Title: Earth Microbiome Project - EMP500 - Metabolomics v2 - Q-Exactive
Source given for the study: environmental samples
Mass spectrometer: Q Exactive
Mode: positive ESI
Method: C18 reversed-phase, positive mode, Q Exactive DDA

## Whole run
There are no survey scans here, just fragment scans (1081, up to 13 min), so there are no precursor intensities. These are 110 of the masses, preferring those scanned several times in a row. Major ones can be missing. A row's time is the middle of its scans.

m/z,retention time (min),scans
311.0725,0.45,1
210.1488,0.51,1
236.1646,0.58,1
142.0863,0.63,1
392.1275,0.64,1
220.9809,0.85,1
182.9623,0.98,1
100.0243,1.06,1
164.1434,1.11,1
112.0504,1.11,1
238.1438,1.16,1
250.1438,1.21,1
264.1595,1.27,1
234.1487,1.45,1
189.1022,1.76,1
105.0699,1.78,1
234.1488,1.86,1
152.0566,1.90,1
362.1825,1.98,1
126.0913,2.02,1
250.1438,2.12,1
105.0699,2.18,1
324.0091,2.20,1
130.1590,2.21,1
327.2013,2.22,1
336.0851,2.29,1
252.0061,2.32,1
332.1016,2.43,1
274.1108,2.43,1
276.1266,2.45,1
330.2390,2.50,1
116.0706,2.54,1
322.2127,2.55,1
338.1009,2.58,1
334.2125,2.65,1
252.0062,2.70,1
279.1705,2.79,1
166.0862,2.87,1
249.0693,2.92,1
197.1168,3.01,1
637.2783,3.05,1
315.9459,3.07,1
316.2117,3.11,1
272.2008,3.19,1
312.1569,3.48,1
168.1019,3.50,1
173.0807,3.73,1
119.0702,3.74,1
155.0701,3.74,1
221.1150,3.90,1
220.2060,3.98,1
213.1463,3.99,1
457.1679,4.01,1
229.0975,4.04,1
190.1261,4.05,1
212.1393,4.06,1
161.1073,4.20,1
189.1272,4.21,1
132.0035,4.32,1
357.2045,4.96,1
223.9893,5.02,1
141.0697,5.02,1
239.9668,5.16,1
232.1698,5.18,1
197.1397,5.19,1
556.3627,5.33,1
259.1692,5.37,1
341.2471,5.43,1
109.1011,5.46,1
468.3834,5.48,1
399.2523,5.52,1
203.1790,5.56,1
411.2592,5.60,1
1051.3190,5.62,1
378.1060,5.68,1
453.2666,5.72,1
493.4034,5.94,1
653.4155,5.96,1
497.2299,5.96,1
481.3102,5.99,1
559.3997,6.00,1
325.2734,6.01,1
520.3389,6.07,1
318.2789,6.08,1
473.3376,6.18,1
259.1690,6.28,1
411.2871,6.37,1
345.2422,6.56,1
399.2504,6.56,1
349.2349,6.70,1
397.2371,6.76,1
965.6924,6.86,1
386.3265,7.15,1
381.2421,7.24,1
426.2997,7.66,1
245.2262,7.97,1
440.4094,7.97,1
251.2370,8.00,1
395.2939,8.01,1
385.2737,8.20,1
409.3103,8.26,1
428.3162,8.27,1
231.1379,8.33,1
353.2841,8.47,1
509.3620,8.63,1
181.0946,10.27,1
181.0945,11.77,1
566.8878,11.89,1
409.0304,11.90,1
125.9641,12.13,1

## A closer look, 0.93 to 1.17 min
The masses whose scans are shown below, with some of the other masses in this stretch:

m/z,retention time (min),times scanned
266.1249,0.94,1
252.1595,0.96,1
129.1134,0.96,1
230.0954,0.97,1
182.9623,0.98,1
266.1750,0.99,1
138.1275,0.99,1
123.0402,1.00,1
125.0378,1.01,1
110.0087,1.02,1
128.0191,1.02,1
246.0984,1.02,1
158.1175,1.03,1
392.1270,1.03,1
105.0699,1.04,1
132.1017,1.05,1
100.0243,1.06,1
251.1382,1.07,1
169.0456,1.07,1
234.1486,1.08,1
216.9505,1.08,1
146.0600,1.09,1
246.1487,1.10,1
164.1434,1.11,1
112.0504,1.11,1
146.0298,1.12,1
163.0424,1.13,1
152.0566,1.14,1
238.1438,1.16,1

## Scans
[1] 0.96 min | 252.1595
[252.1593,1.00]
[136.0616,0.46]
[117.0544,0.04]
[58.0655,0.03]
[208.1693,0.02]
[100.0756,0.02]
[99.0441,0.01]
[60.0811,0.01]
Best ion formula, uncertain: C14H22NO3+. Another ion of the same compound would help confirm this.

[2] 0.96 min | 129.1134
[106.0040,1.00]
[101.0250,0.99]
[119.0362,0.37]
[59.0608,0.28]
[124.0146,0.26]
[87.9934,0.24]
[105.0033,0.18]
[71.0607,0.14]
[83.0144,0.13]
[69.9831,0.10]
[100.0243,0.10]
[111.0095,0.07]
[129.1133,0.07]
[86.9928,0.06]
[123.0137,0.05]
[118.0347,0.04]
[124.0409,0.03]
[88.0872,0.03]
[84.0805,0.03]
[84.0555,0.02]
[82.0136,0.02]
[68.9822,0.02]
Best ion formula, uncertain: C5H13N4+. Another ion of the same compound would help confirm this. Much of the strong signal is not assigned to this ion.

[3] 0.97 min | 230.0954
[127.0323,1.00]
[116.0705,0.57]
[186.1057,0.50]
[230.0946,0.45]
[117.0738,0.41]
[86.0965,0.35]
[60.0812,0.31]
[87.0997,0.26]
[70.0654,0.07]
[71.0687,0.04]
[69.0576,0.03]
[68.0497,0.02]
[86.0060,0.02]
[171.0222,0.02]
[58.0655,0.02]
[M+H]+ of C9H15N3O2S. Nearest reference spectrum Ergothioneine, C[N+](C)(C)C(Cc1c[nH]c(=S)[nH]1)C(=O)[O-]; the fit is partial, so an isomer is as likely. (Carboxylic acids and derivatives).
Fragment ions: 60.0812 C3H10N+; 86.0060 C3H4NS+; 127.0323 C5H7N2S+; 171.0222 C6H7N2O2S+; 186.1057 C8H16N3S+; 230.0946 C9H16N3O2S+ precursor

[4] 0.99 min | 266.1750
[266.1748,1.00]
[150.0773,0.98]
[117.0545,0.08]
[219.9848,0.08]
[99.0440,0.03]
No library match. No confident formula. Small ions: 117.0545 C5H9O3+.

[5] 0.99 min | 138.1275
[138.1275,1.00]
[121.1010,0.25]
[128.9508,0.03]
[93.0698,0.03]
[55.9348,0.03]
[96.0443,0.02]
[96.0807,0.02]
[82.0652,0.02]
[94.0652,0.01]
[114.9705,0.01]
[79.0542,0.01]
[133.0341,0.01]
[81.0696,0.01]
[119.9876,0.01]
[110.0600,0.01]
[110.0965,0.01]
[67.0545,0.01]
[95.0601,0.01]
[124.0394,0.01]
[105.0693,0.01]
The ion is C9H16N+. Estimated probability 0.99.
Fragment ions: 79.0542 C6H7+; 82.0652 C5H8N+; 93.0698 C7H9+; 94.0652 C6H8N+; 96.0807 C6H10N+; 121.1010 C9H13+; 138.1275 C9H16N+ precursor

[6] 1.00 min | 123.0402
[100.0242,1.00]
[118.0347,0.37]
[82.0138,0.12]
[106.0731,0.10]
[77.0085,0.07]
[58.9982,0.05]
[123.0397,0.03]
Probably not a sample metabolite as such: magnesium adduct ion, MgC4H7N2O+. Estimated probability 0.89.

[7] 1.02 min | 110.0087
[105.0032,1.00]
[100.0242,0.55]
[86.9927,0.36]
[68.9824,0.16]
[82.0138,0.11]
Probably not a sample metabolite as such: magnesium adduct ion, MgC3H4NO2+. Estimated probability 0.97.

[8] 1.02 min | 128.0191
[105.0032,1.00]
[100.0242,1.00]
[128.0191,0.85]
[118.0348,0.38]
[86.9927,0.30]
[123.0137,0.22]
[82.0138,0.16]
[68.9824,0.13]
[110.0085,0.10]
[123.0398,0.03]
Probably not a sample metabolite as such: magnesium adduct ion, MgC3H6NO3+. Estimated probability 0.73.

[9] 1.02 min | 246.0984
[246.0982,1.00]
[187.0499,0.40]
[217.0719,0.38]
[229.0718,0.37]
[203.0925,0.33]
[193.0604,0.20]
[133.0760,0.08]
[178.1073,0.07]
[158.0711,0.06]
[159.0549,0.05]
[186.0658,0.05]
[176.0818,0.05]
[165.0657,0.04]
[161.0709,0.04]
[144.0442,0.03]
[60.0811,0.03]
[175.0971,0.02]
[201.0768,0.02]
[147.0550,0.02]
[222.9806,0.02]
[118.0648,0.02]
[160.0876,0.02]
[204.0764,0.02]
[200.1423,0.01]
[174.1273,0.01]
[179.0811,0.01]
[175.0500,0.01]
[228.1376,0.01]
C11H12N5O2+; most likely C11H11N5O2 as [M+H]+. No structure assigned. Estimated probability 0.99.
Structure candidates for C11H11N5O2 [M+H]+, most likely first: N=C1NC(=O)C(=C2CCNC(=O)c3[nH]ccc32)N1, p=50%; NC1=NC(=C2CNC(=O)c3[nH]ccc3C2)C(=O)N1, p=6%; other, p=44%
Fragment ions: 118.0648 C8H8N+; 133.0760 C8H9N2+; 144.0442 C9H6NO+; 147.0550 C8H7N2O+; 158.0711 C9H8N3+; 159.0549 C9H7N2O+; 160.0876 C9H10N3+; 161.0709 C9H9N2O+; 165.0657 C8H9N2O2+; 175.0971 C9H11N4+; 176.0818 C9H10N3O+; 186.0658 C10H8N3O+; 187.0499 C10H7N2O2+; 201.0768 C10H9N4O+; 203.0925 C10H11N4O+; 204.0764 C10H10N3O2+; 217.0719 C10H9N4O2+; 229.0718 C11H9N4O2+; 246.0982 C11H12N5O2+ precursor

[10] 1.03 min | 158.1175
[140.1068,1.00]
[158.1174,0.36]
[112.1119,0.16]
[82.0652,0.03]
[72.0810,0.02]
C8H16NO2+; most likely C8H15NO2 as [M+H]+. No structure assigned. Estimated probability 0.99.
Structure candidates for C8H15NO2 [M+H]+, most likely first: 1-[(2S)-2-hydroxypropyl]piperidin-2-one, CC(O)CN1CCCCC1=O, p=10%; other, p=90%
Fragment ions: 112.1119 C7H14N+; 140.1068 C8H14NO+; 158.1174 C8H16NO2+ precursor

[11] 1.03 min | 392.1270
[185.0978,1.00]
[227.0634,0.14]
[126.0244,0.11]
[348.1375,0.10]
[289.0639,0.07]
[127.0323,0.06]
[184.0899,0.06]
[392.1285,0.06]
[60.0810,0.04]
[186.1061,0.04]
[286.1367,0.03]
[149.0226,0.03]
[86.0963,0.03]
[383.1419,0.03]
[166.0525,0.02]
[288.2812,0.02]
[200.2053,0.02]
Formula only (level 4): C18H21N3O5S, [M+H]+.
Fragment ions: 60.0810 C3H10N+; 126.0244 C5H6N2S+•; 127.0323 C5H7N2S+; 184.0899 C8H14N3S+; 227.0634 C13H11N2S+; 289.0639 C14H13N2O3S+; 348.1375 C17H22N3O3S+; 392.1285 C18H22N3O5S+ precursor

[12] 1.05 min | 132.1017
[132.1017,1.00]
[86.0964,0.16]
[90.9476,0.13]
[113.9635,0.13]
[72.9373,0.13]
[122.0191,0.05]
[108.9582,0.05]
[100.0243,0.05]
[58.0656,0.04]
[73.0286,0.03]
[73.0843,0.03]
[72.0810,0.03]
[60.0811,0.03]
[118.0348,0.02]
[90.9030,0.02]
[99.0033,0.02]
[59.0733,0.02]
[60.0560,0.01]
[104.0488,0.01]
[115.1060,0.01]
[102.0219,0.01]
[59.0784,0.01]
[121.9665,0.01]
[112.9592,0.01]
Tentatively Leucine, CC(C)CC(N)C(=O)O or a related isomer (C6H13NO2, [M+H]+).

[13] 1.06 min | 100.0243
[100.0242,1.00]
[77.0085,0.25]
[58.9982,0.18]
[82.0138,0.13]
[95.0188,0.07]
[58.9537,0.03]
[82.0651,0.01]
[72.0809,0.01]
Probably not a sample metabolite as such: magnesium adduct ion, MgC2H6NO2+. Estimated probability 0.88.

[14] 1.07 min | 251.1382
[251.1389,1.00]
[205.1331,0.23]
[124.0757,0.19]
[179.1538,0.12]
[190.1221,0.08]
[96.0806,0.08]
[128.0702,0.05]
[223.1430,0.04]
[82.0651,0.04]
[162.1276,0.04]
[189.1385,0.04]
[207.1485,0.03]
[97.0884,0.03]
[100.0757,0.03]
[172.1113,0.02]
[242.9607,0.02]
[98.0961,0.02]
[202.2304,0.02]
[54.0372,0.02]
The ion is C13H19N2O3+. Estimated probability 0.98.
Fragment ions: 82.0651 C5H8N+; 96.0806 C6H10N+; 98.0961 C6H12N+; 100.0757 C5H10NO+; 124.0757 C7H10NO+; 128.0702 C6H10NO2+; 162.1276 C11H16N+; 172.1113 C12H14N+; 179.1538 C11H19N2+; 189.1385 C12H17N2+; 190.1221 C12H16NO+; 205.1331 C12H17N2O+; 207.1485 C12H19N2O+; 251.1389 C13H19N2O3+ precursor

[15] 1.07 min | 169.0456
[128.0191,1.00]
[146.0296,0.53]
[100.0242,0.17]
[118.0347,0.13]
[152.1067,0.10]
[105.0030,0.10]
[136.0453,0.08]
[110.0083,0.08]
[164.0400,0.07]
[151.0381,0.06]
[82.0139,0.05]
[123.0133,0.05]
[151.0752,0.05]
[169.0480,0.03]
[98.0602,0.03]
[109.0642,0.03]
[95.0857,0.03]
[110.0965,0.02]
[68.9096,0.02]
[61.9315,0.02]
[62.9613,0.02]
Probably not a sample metabolite as such: magnesium adduct ion, MgC5H9N2O3+. Estimated probability 0.93.

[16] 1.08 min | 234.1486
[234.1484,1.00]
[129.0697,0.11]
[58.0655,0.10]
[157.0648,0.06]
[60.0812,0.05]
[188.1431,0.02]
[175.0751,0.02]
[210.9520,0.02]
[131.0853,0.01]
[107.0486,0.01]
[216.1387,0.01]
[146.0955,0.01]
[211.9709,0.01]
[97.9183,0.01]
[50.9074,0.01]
The ion is C14H20NO2+. Estimated probability 1.00.
Fragment ions: 58.0655 C3H8N+; 60.0812 C3H10N+; 107.0486 C7H7O+; 129.0697 C10H9+; 131.0853 C10H11+; 146.0955 C10H12N+; 157.0648 C11H9O+; 175.0751 C11H11O2+; 188.1431 C13H18N+; 216.1387 C14H18NO+; 234.1484 C14H20NO2+ precursor

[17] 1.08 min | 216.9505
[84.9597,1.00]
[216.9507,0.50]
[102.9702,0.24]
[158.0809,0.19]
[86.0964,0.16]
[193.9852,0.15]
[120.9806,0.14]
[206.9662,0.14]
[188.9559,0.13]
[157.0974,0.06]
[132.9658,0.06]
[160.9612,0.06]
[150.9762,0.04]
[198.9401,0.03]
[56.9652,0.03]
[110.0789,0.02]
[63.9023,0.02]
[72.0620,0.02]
Reads as inorganic or metal-containing ion. Estimated probability 0.80.

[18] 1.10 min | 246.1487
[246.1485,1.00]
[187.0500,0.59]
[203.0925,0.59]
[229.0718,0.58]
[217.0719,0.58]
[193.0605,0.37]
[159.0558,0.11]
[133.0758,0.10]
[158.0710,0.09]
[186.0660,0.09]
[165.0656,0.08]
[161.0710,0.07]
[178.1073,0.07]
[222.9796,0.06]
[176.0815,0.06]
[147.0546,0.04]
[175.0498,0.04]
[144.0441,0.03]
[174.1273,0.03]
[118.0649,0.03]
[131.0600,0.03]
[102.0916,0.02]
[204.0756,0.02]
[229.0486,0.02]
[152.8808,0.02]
Best ion formula, uncertain: C15H20NO2+. Another ion of the same compound would help confirm this.

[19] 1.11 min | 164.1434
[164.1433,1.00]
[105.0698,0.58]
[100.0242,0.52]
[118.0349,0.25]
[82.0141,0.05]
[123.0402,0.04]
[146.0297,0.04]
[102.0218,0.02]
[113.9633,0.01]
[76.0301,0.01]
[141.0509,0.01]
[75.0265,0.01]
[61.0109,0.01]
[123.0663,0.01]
The ion is C11H18N+.

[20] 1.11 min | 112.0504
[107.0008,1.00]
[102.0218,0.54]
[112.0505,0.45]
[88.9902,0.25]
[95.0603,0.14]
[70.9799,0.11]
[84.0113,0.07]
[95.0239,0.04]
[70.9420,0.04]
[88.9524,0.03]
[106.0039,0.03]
C4H6N3O+; most likely C4H5N3O as [M+H]+. No structure assigned. Much of the strong signal is not assigned to this ion.

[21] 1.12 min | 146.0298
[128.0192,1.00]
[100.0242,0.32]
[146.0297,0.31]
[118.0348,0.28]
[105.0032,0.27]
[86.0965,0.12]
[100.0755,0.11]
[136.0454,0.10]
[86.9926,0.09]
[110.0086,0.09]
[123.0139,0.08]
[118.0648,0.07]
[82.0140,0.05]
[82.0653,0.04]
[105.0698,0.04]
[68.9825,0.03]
Probably not a sample metabolite as such: magnesium adduct ion, MgC3H8NO4+. Estimated probability 0.95.

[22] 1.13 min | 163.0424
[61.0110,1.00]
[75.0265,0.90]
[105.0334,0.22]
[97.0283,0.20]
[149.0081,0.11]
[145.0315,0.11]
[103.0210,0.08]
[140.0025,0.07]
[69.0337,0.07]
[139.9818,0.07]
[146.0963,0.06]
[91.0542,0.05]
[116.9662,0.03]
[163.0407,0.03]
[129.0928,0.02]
[M+H]+ of C6H10O3S; best candidate, uncertain: 5-methylsulfanyl-3-oxopentanoic acid, CSCCC(=O)CC(=O)O. Estimated probability 0.55.
Structure candidates for C6H10O3S [M+H]+, most likely first: 5-methylsulfanyl-3-oxopentanoic acid, CSCCC(=O)CC(=O)O, p=55%; 1,2-dihydroxy-5-(methylthio)pent-1-en-3-one, CSCCC(=O)C(O)=CO, p=13%; other, p=32%
Fragment ions: 61.0110 C2H5S+; 69.0337 C4H5O+; 75.0265 C3H7S+; 97.0283 C5H5O2+; 103.0210 C4H7OS+; 145.0315 C6H9O2S+; 163.0407 C6H11O3S+ precursor

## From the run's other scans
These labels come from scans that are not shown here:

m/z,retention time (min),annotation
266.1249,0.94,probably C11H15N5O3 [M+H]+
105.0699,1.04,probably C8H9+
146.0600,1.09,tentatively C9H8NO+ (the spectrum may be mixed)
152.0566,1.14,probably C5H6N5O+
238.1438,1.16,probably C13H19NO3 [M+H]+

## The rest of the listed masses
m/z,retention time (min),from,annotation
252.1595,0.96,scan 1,tentatively C14H22NO3+
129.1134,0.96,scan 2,tentatively C5H13N4+ (the spectrum may be mixed)
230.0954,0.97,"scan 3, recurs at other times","tentatively Ergothioneine or an isomer, C9H15N3O2S [M+H]+ (perhaps background, or a peak's tail)"
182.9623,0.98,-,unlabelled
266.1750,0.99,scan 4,unlabelled
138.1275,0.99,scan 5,C9H16N+
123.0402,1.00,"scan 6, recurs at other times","probably a magnesium adduct ion (perhaps background, or a peak's tail)"
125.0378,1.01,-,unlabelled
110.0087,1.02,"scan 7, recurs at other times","probably a magnesium adduct ion (perhaps background, or a peak's tail)"
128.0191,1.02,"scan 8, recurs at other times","probably a magnesium adduct ion (perhaps background, or a peak's tail)"
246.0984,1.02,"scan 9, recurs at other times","probably C11H11N5O2 [M+H]+ (perhaps background, or a peak's tail)"
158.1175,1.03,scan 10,probably C8H15NO2 [M+H]+
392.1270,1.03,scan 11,probably C18H21N3O5S [M+H]+
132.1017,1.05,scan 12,"tentatively Leucine or an isomer, C6H13NO2 [M+H]+"
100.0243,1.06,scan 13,probably a magnesium adduct ion
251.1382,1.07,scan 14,C13H19N2O3+
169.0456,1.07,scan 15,probably a magnesium adduct ion
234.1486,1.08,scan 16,C14H20NO2+
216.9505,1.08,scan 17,probably an inorganic or metal-containing ion
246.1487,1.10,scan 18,tentatively C15H20NO2+
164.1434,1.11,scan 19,probably C11H18N+
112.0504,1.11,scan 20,probably C4H5N3O [M+H]+ (the spectrum may be mixed)
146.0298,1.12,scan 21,probably a magnesium adduct ion
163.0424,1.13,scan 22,"tentatively 5-methylsulfanyl-3-oxopentanoic acid, C6H10O3S [M+H]+"